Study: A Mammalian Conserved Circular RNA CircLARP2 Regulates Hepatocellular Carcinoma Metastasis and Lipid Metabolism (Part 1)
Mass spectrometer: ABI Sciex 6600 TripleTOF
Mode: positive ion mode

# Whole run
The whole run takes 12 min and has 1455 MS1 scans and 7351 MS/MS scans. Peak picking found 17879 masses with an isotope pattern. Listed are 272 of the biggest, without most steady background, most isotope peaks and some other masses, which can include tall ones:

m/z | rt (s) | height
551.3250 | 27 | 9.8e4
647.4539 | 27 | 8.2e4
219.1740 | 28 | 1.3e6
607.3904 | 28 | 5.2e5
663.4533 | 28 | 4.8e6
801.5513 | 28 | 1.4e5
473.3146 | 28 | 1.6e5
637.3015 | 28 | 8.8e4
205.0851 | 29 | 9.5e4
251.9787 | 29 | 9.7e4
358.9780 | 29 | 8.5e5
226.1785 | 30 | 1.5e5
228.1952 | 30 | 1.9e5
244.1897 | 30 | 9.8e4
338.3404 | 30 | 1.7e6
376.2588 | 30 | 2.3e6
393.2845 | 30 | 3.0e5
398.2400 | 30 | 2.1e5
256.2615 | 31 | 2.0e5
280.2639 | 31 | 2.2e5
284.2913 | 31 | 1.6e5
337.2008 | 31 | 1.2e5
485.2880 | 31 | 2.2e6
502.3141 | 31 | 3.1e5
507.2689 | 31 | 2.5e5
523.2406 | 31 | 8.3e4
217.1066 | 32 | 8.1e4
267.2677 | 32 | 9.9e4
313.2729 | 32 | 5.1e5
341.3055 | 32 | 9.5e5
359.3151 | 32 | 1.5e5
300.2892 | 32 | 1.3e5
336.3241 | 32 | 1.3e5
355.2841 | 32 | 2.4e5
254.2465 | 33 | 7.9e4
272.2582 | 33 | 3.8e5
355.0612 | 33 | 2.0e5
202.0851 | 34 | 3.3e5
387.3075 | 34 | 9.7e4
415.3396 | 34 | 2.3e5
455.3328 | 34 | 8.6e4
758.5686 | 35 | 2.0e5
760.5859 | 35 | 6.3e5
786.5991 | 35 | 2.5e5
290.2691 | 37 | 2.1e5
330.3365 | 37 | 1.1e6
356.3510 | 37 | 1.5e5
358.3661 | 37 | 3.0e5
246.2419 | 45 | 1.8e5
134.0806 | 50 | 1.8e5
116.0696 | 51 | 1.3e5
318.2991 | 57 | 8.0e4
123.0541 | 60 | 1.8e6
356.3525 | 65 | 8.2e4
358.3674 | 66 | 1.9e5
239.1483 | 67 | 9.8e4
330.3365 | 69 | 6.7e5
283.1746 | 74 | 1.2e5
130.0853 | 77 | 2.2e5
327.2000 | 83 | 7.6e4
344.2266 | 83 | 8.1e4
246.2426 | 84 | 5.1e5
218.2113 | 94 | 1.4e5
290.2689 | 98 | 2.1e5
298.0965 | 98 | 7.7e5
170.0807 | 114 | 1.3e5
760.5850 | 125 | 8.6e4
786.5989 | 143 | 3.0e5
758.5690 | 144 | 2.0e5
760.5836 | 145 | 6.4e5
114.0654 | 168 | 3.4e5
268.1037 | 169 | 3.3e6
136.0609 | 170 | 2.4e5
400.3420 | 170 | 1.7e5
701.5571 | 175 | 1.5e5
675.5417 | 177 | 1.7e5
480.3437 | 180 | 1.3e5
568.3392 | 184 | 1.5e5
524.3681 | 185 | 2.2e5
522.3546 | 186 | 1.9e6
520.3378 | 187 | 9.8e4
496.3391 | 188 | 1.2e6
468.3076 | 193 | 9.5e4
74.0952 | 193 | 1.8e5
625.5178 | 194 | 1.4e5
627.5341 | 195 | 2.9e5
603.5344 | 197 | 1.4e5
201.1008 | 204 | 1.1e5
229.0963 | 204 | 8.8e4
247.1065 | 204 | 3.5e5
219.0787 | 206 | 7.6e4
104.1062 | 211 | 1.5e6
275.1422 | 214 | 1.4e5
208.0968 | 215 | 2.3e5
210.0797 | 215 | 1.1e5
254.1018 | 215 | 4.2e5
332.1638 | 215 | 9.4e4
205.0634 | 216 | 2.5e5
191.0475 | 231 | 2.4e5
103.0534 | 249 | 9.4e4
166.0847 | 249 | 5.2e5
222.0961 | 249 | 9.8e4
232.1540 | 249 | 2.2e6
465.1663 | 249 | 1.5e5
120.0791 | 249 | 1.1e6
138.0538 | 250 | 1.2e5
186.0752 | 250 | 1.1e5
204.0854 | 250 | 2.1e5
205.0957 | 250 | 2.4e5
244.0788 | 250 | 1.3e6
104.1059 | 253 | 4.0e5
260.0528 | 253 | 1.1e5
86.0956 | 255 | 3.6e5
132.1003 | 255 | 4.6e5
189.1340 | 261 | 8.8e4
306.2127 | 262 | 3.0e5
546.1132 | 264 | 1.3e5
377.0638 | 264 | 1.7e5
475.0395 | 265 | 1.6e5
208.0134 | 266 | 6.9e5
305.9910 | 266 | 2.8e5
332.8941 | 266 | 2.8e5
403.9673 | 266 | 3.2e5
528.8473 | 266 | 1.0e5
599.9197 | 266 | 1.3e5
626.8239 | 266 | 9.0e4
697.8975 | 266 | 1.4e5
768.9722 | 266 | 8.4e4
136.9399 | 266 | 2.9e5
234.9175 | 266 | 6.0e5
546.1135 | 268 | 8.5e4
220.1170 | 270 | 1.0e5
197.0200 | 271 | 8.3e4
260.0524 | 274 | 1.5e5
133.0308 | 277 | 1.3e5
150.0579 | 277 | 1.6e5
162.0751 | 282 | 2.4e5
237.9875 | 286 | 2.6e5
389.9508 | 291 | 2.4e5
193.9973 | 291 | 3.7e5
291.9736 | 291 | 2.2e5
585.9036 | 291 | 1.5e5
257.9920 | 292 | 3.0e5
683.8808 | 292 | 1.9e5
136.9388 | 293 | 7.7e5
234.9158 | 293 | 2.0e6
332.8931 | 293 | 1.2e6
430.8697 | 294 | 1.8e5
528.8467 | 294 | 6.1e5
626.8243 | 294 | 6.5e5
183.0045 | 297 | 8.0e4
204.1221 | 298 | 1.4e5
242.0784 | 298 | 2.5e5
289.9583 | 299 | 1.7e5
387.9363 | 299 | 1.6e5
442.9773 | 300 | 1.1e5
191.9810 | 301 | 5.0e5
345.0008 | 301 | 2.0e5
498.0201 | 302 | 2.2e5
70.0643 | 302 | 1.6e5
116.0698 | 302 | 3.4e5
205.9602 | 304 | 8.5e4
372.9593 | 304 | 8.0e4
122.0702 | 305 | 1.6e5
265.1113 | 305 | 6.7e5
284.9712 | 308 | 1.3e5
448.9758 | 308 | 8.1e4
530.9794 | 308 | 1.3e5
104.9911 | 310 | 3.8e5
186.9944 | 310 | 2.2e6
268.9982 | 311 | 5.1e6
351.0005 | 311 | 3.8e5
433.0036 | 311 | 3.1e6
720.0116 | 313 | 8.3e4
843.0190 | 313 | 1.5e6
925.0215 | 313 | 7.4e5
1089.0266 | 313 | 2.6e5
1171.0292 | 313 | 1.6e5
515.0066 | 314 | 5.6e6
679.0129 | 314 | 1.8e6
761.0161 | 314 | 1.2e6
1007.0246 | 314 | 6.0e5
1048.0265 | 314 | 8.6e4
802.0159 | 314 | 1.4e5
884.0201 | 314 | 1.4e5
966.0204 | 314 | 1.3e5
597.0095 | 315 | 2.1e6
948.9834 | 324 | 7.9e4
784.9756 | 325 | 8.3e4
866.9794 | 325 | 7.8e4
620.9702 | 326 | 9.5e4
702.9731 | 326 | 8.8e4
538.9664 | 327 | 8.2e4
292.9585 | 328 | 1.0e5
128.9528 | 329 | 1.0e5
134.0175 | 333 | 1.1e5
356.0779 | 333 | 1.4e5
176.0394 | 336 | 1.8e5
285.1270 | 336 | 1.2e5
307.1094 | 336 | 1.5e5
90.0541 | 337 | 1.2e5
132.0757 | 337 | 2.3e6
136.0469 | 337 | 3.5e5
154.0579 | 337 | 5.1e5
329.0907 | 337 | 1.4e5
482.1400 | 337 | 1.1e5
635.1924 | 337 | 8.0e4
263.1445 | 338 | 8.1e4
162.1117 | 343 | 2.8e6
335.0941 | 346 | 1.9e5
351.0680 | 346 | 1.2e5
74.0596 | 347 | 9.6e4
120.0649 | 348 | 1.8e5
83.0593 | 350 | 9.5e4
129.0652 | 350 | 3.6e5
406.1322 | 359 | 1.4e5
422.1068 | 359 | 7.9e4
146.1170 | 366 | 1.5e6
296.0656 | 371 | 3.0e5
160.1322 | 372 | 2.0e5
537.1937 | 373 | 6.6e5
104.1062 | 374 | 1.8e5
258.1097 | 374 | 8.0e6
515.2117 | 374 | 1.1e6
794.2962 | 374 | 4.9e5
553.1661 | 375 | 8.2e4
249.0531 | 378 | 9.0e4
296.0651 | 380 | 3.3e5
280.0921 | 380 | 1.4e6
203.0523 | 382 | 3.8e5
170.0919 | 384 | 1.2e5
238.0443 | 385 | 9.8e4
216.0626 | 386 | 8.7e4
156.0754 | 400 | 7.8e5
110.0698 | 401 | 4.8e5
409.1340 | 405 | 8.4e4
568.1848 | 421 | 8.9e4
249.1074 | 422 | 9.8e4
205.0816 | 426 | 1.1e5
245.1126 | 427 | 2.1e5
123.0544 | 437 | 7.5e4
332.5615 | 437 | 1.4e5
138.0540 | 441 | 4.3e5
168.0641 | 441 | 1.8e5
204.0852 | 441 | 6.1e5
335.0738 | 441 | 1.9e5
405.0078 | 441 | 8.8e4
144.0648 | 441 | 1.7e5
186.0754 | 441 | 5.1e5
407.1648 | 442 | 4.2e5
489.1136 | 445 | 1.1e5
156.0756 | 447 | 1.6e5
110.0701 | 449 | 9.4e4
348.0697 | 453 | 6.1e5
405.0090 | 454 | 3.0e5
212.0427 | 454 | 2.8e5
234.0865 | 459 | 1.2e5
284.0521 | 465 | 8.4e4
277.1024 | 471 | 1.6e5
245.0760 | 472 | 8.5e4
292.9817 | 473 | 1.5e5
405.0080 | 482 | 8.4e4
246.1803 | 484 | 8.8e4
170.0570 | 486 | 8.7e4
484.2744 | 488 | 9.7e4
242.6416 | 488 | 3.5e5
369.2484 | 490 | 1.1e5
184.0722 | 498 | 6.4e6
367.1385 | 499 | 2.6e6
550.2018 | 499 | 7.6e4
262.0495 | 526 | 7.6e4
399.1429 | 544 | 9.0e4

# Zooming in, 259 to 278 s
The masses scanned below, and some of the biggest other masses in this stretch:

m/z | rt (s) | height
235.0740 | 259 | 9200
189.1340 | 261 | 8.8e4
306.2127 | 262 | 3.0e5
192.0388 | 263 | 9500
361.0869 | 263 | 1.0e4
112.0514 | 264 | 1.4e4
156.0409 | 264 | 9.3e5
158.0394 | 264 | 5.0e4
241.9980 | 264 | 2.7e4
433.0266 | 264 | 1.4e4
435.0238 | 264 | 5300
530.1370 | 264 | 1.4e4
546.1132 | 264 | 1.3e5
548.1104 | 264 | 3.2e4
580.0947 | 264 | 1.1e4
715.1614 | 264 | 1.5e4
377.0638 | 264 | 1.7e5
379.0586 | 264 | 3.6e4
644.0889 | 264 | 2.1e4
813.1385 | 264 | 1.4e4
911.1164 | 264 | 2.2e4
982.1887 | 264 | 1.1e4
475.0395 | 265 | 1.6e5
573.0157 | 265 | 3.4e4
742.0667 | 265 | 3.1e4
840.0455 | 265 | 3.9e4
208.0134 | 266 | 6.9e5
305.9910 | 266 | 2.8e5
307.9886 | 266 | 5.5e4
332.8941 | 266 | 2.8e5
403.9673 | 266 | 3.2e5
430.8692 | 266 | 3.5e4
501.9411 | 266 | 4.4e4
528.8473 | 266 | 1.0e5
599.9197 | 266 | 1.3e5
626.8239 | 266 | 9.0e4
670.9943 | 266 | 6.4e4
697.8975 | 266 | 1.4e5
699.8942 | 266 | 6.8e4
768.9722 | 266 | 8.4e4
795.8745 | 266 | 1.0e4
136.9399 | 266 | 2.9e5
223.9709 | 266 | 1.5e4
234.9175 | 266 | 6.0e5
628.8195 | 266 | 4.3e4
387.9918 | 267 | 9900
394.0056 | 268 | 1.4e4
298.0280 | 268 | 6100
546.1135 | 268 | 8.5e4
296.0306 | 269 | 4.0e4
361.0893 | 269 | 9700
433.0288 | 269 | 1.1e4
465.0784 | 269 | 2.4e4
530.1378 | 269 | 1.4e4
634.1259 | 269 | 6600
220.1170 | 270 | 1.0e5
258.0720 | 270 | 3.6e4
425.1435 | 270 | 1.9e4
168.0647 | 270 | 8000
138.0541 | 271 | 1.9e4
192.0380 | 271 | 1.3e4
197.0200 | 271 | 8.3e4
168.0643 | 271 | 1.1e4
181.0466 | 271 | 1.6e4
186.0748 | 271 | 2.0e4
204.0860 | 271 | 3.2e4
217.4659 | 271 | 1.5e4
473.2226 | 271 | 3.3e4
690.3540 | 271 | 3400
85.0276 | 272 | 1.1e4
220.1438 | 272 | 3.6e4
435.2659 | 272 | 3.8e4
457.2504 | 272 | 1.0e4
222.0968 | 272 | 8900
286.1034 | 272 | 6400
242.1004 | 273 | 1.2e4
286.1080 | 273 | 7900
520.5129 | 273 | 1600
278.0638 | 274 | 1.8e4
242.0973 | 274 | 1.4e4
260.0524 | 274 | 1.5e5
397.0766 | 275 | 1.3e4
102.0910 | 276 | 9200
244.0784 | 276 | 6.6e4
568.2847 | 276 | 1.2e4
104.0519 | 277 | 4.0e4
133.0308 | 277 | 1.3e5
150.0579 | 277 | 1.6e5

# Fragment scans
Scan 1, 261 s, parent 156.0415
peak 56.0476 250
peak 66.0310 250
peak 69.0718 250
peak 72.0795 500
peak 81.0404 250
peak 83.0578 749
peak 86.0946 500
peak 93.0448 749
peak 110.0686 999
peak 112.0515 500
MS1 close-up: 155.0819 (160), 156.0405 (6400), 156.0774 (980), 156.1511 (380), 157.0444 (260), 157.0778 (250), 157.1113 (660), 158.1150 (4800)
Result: Composition C5H6N3O3+; not identified further. A better scan would help confirm this. Some main peaks are unassigned, so the spectrum may be mixed.

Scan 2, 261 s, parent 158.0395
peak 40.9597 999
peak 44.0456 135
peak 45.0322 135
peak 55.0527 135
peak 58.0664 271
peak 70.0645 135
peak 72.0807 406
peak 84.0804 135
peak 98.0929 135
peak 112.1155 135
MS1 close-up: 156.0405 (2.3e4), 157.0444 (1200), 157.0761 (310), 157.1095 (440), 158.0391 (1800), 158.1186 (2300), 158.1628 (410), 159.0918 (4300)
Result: Small ions: 70.0645 C4H8N+, 58.0664 C3H8N+, 45.0322 C2H5O+. The spectrum may be mixed.

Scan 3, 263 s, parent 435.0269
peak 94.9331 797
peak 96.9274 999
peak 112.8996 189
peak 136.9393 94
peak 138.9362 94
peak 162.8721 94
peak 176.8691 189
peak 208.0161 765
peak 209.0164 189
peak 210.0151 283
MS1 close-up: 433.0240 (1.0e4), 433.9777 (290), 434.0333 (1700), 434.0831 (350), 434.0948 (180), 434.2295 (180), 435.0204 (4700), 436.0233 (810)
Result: Likely inorganic or metal-containing ion.

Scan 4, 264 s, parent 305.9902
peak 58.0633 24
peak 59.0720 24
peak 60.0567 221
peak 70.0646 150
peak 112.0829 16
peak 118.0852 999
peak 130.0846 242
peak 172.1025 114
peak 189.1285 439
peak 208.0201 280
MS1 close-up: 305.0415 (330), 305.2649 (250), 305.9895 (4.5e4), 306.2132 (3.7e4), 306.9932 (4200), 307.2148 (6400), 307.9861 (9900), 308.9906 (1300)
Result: Best ion formula, uncertain: C7H11NNaO7P2+. A better scan would help confirm this. Some main peaks are unassigned, so the spectrum may be mixed.

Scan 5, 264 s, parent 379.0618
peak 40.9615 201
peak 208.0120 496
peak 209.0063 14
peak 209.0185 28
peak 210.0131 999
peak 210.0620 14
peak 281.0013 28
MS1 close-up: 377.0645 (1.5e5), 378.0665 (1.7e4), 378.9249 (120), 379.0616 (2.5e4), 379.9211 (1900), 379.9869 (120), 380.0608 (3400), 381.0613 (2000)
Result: Ranked ion formulas (unconfirmed): C12H15N2O12+ 0.09.

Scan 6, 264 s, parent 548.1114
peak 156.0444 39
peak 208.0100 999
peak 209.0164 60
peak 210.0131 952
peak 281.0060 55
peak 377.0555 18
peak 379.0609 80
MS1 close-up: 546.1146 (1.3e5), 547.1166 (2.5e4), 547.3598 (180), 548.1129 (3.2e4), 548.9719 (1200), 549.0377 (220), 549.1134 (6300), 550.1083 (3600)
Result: Ranked ion formulas (unconfirmed): C16H27N3O16P+ 0.14.

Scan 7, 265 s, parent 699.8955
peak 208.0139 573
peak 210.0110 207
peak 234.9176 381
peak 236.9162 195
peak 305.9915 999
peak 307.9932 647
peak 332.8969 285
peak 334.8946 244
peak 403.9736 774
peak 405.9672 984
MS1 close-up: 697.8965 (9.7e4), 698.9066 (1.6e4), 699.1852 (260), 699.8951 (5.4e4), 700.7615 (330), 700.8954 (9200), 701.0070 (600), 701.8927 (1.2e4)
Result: Likely inorganic or metal-containing ion.

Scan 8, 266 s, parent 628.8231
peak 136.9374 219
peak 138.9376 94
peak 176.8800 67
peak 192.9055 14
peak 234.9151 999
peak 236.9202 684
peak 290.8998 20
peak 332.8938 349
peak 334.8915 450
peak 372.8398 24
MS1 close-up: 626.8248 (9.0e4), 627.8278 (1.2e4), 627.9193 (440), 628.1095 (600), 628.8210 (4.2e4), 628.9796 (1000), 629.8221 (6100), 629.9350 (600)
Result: Likely inorganic or metal-containing ion.

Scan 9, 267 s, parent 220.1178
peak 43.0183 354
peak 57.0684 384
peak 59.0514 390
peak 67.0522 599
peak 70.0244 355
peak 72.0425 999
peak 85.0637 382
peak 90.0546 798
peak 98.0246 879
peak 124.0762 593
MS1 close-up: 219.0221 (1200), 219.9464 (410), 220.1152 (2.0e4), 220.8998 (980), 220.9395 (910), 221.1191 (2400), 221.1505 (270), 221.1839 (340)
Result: C9H17NO5, seen as [M+H]+. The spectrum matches pantothenic acid, CC(C)(CO)C(O)C(=O)NCCC(=O)O (MSI level 2).
Fragment ions: 124.0762 C7H10NO+ | 98.0246 C4H4NO2+ | 90.0546 C3H8NO2+ | 85.0637 C5H9O+ | 57.0684 C4H9+ | 43.0183 C2H3O+

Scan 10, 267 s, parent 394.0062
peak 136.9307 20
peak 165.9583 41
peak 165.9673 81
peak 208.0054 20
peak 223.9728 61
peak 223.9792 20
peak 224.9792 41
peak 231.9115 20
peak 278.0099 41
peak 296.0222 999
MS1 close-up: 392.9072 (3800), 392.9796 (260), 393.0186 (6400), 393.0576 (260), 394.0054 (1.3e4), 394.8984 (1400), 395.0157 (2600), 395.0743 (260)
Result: Ranked ion formulas (unconfirmed): C10H15NNaO10P2+ 0.18.

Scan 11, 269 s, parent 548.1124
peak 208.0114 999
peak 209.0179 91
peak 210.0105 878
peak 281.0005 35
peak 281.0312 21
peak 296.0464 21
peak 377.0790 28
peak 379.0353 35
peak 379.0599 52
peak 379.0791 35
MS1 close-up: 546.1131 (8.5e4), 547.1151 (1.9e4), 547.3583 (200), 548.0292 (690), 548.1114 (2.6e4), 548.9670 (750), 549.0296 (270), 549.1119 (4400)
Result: Ranked ion formulas (unconfirmed): C16H27N3O16P+ 0.10.

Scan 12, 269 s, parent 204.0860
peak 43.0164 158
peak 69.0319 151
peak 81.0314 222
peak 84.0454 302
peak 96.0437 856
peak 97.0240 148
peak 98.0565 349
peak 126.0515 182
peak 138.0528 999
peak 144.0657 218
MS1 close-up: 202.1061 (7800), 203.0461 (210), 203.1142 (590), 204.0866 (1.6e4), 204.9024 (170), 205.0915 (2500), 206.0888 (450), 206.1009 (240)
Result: Composition C8H14NO5+; not identified further. This ion alone may not settle the call.
Fragment ions: 144.0657 C6H10NO3+ (C2H4O2 lost) | 96.0437 C5H6NO+ | 84.0454 C4H6NO+ | 69.0319 C4H5O+ | 43.0164 C2H3O+

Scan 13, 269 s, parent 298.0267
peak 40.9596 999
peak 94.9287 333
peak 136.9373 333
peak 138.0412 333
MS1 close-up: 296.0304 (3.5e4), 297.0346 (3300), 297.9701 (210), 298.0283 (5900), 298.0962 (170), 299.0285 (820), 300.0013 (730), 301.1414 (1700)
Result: Likely inorganic or metal-containing ion.

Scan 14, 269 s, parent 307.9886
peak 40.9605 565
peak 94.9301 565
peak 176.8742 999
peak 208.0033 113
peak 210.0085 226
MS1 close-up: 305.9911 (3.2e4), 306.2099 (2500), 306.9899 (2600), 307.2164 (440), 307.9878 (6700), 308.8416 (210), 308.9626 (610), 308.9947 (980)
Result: Likely inorganic or metal-containing ion. A better scan would help confirm this.

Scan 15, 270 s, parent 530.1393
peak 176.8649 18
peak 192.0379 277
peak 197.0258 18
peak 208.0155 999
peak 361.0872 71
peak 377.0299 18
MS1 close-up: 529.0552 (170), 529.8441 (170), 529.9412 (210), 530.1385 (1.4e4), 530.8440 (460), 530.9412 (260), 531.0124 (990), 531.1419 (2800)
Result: Ranked ion formulas (unconfirmed): C27H25NNaO9+ 0.10.

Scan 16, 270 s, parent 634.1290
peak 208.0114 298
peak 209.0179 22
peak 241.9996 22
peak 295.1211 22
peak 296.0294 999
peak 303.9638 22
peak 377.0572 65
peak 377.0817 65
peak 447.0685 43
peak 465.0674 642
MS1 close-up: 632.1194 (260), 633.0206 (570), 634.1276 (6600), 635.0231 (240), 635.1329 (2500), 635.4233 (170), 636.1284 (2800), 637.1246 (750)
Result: Ranked ion formulas (unconfirmed): C33H29ClNO8S+ 0.22.

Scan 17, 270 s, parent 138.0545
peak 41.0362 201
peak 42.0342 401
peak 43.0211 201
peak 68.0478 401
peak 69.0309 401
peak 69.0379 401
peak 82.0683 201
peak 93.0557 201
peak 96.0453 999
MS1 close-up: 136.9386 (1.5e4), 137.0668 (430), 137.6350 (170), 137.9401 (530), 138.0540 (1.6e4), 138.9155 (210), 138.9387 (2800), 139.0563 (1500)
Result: Comes out with scan 12, which has this ion among its fragments, so it may be a piece formed before the scan. Going by this scan only: Composition C7H8NO2+; not identified further.
Fragment ions: 96.0453 C5H6NO+ (C2H2O lost) | 68.0478 C4H6N+ (C3H2O2 lost) | 42.0342 C2H4N+ (C5H4O2 lost)

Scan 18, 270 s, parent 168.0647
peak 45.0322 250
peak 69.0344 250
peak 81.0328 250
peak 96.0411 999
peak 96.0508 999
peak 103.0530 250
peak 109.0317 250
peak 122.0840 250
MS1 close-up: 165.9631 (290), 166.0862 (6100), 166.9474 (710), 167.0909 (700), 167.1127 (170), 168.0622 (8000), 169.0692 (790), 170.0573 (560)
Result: Composition C8H10NO3+; not identified further. A better scan would help confirm this. Some main peaks are unassigned, so the spectrum may be mixed.

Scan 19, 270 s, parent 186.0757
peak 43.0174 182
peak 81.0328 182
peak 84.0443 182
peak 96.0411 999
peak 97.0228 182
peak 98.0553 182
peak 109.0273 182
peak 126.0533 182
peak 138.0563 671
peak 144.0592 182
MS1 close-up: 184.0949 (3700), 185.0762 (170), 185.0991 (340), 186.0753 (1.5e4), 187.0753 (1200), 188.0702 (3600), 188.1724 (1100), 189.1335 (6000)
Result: Composition C8H12NO4+; not identified further. This ion alone may not settle the call.

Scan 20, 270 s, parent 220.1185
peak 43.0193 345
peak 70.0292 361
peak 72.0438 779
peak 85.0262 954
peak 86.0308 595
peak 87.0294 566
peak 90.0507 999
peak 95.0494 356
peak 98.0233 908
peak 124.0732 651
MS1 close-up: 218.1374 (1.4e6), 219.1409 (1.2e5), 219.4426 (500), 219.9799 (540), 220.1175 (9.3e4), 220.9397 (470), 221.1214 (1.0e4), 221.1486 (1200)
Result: Likely pantothenic acid, CC(C)(CO)C(O)C(=O)NCCC(=O)O (C9H17NO5, [M+H]+).

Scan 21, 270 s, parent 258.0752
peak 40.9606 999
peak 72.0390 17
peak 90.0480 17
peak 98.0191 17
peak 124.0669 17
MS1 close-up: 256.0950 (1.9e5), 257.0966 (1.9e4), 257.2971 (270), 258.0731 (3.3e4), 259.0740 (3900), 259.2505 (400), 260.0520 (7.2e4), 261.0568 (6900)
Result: Elutes with scan 9, and the two masses fit one molecule, C9H17NO5, as [M+H]+ there and [M+K]+ here. The ion is then C9H17KNO5+.

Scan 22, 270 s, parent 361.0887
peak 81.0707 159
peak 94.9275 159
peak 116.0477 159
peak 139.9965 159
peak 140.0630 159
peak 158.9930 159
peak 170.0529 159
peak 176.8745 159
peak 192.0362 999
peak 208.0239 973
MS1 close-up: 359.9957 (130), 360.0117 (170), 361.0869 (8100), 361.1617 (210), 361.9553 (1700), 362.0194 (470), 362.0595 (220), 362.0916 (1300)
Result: Ranked ion formulas (unconfirmed): C13H17N2O10+ 0.14. Small ions: 81.0707 C6H9+.

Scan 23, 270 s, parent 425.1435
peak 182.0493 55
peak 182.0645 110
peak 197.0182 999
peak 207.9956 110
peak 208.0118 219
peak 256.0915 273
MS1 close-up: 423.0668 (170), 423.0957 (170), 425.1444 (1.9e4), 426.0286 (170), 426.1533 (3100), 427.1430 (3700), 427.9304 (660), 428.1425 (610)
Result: Ranked ion formulas (unconfirmed): C24H26ClN2OS+ 0.12.

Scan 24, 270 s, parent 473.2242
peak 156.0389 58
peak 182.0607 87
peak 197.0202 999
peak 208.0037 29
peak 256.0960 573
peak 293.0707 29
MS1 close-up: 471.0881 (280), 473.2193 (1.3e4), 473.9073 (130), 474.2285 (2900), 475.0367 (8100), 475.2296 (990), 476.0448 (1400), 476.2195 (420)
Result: Composition C20H38KN2O8+; not identified further. This ion alone may not settle the call.
Fragment ions: 182.0607 C12H8NO+

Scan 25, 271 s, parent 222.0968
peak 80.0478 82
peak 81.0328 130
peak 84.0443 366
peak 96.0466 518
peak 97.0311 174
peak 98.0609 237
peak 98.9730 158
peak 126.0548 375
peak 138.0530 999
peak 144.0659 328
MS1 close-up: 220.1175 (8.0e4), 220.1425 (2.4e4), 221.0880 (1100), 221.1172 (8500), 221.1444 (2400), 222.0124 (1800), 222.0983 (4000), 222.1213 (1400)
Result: Likely formula C8H15NO6 ([M+H]+, ion C8H16NO6+). Likely class: Organooxygen compounds.
Ranked candidates for C8H15NO6 [M+H]+: 0.37 N-acetylglucosamine, CC(=O)NC1C(O)OC(CO)C(O)C1O | 0.11 N-Acetyl-D-Mannosamine, CC(=O)NC(C=O)C(O)C(O)C(O)CO | 0.04 CC(=O)NC(C(=O)C(O)CO)C(O)CO | 0.48 none of these
Fragment ions: 144.0659 C6H10NO3+ (C2H6O3 lost) | 126.0548 C6H8NO2+ | 98.0609 C5H8NO+ | 84.0443 C4H6NO+ | 81.0328 C5H5O+ | 80.0478 C5H6N+

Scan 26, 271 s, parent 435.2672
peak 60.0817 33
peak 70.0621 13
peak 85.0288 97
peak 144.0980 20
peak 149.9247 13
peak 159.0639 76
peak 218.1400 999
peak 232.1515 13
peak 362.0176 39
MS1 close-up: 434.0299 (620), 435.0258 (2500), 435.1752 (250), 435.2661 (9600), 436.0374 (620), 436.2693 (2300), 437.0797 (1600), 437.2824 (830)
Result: Elutes with scan 24, and the two masses fit one molecule, C20H38N2O8, as [M+K]+ there and [M+H]+ here. That would make the ion C20H39N2O8+.
Fragment ions: 218.1400 C10H20NO4+ | 159.0639 C7H11O4+ | 85.0288 C4H5O2+

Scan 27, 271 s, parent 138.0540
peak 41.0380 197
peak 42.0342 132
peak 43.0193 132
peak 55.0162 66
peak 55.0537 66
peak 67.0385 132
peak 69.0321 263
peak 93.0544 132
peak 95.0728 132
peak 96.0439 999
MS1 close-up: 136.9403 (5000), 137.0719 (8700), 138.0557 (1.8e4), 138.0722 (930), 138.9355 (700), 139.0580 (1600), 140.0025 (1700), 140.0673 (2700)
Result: Comes out with scan 12, whose fragments include this mass, so it may be a piece formed before the scan. Going by this scan only: Composition C7H8NO2+; not identified further.
Fragment ions: 96.0439 C5H6NO+ (C2H2O lost) | 69.0321 C4H5O+ (C3H3NO lost) | 55.0537 C4H7+ (C3HNO2 lost) | 55.0162 C3H3O+ (C4H5NO lost) | 42.0342 C2H4N+ (C5H4O2 lost) | 41.0380 C3H5+ (C4H3NO2 lost)

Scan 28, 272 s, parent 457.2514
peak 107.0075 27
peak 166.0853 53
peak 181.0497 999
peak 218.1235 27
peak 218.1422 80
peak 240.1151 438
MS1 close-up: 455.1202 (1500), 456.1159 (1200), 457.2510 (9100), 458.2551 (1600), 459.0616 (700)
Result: Appears at about the same time as scan 24, and the two masses fit one molecule, C20H38N2O8, as [M+K]+ there and [M+Na]+ here. The ion is then C20H38N2NaO8+.
Fragment ions: 181.0497 C9H9O4+ | 166.0853 C9H12NO2+

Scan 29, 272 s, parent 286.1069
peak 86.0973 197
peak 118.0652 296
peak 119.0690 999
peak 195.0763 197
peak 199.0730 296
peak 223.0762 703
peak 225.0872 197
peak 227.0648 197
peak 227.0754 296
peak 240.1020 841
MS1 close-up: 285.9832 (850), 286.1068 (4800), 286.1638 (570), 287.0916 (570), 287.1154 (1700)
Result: Best ion formula, uncertain: C16H16NO4+. A better scan would help confirm this.

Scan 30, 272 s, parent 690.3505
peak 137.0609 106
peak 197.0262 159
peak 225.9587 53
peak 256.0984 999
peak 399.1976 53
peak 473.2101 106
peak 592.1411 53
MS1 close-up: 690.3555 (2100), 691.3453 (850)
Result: Ranked ion formulas (unconfirmed): C33H56NO12S+ 0.12.

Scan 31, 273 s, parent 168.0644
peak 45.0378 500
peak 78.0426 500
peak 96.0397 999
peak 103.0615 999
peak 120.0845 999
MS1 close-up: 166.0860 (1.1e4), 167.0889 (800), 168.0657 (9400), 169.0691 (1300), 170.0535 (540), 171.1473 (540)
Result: Composition C8H10NO3+; not identified further. A better scan would help confirm this. Some main peaks are unassigned, so the spectrum may be mixed.

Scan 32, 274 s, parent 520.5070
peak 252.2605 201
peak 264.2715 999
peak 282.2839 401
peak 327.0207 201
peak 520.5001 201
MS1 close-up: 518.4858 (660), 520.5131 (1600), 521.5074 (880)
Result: Best ion formula, uncertain: C34H66NO2+. Some main peaks are unassigned, so the spectrum may be mixed.

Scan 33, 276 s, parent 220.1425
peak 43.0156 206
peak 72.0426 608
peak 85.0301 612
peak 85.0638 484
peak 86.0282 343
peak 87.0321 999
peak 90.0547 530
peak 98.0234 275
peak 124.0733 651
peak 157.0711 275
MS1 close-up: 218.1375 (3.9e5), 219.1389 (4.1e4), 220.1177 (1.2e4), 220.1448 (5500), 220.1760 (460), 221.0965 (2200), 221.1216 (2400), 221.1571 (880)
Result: Unknown. The spectrum may be mixed.

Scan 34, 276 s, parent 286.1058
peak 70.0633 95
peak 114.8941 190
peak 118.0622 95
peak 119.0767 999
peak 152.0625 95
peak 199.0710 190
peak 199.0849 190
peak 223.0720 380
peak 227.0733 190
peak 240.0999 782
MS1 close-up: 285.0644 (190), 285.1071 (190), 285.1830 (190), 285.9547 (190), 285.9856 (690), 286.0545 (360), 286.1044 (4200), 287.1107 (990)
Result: Best ion formula, uncertain: C16H16NO4+. A better scan would help confirm this. Some main peaks are unassigned, so the spectrum may be mixed.

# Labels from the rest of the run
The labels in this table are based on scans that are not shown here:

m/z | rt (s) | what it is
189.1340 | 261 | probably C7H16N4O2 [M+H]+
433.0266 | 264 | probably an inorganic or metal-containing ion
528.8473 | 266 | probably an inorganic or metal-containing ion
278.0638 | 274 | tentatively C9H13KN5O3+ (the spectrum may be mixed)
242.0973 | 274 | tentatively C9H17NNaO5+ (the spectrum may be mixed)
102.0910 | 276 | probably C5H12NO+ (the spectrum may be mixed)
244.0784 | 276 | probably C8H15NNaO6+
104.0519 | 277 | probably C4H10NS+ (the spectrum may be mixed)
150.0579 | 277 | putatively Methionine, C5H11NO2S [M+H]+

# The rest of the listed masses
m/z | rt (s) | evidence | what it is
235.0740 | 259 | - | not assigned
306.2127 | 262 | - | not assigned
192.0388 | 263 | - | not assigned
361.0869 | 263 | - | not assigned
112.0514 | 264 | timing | probably an in-source fragment of the molecule that gives 156.0409 (C5H6N3O3+)
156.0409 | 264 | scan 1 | probably C5H6N3O3+ (the spectrum may be mixed)
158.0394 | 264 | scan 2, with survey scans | probably an isotope peak of 156.0409
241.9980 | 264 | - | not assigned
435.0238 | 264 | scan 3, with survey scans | probably an isotope peak of 433.0266
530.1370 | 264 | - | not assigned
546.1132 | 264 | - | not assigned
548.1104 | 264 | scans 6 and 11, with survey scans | probably an isotope peak of 546.1132
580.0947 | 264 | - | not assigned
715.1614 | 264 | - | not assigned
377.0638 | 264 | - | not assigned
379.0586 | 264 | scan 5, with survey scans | probably an isotope peak of 377.0638
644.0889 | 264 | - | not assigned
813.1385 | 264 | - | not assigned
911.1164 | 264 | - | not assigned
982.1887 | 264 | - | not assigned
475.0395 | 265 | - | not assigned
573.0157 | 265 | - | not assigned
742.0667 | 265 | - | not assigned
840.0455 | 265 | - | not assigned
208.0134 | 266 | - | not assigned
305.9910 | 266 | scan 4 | tentatively C7H11NNaO7P2+ (the spectrum may be mixed)
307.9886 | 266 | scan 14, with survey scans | probably an isotope peak of 305.9910
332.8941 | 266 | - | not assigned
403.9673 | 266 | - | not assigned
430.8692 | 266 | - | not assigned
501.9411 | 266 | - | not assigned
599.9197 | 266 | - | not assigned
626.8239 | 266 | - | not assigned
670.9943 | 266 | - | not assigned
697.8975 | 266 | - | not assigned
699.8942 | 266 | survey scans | probably an isotope peak of 697.8975
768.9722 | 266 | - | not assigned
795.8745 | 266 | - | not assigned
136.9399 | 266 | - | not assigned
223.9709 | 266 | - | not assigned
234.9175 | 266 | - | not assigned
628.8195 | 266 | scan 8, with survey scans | probably an isotope peak of 626.8239
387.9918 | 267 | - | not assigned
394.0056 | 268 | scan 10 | not assigned
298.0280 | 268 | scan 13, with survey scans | probably an isotope peak of 296.0277
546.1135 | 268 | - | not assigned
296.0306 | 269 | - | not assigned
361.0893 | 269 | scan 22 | not assigned
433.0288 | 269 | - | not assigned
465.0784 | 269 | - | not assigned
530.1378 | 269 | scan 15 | not assigned
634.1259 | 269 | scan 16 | not assigned
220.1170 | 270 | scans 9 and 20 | putatively pantothenic acid, C9H17NO5 [M+H]+
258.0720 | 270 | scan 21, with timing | probably [M+K]+ of the molecule that gives 220.1170 (putatively pantothenic acid)
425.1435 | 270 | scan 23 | not assigned
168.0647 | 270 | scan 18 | probably C8H10NO3+ (the spectrum may be mixed)
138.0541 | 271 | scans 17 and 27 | C7H8NO2+
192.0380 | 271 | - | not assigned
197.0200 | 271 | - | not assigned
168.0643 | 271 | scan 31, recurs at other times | probably C8H10NO3+ (the spectrum may be mixed) (perhaps background, or a peak's tail)
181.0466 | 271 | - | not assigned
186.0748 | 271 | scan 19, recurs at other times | probably C8H12NO4+ (perhaps background, or a peak's tail)
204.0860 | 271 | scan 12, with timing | probably [M+H-H2O]+ of the molecule that gives 222.0968 (C8H15NO6)
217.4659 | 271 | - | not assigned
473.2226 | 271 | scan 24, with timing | probably [M+K]+ of the molecule that gives 435.2659 (C20H38N2O8)
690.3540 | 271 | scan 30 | not assigned
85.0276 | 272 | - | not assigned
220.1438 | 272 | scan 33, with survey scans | probably an isotope peak of 218.1379
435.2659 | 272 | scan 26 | C20H39N2O8+, which with 457.2504 and 473.2226 fits [M+H]+ of C20H38N2O8
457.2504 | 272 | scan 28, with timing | probably [M+Na]+ of the molecule that gives 435.2659 (C20H38N2O8)
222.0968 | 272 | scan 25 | probably C8H15NO6 [M+H]+
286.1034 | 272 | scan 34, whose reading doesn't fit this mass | not assigned
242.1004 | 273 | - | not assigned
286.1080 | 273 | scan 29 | tentatively C16H16NO4+
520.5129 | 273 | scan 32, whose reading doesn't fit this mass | not assigned
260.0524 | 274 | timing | probably [M+K]+ of the molecule that gives 222.0968 (C8H15NO6)
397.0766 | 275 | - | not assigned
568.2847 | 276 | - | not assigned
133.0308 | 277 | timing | probably [M+H-NH3]+ of the molecule that gives 150.0579 (putatively Methionine)

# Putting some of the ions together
- At 270 s, 2 masses probably come from one molecule, putatively pantothenic acid (C9H17NO5): 220.1170 [M+H]+ and 258.0720 [M+K]+.
- At 272 s, 3 masses probably come from one molecule, C20H38N2O8: 435.2659 [M+H]+, 457.2504 [M+Na]+ and 473.2226 [M+K]+.
- At 272 s, 3 masses probably come from one molecule, C8H15NO6: 222.0968 [M+H]+, 260.0524 [M+K]+ and 204.0860 [M+H-H2O]+.
- At 277 s, 2 masses probably come from one molecule, putatively Methionine (C5H11NO2S): 150.0579 [M+H]+ and 133.0308 [M+H-NH3]+.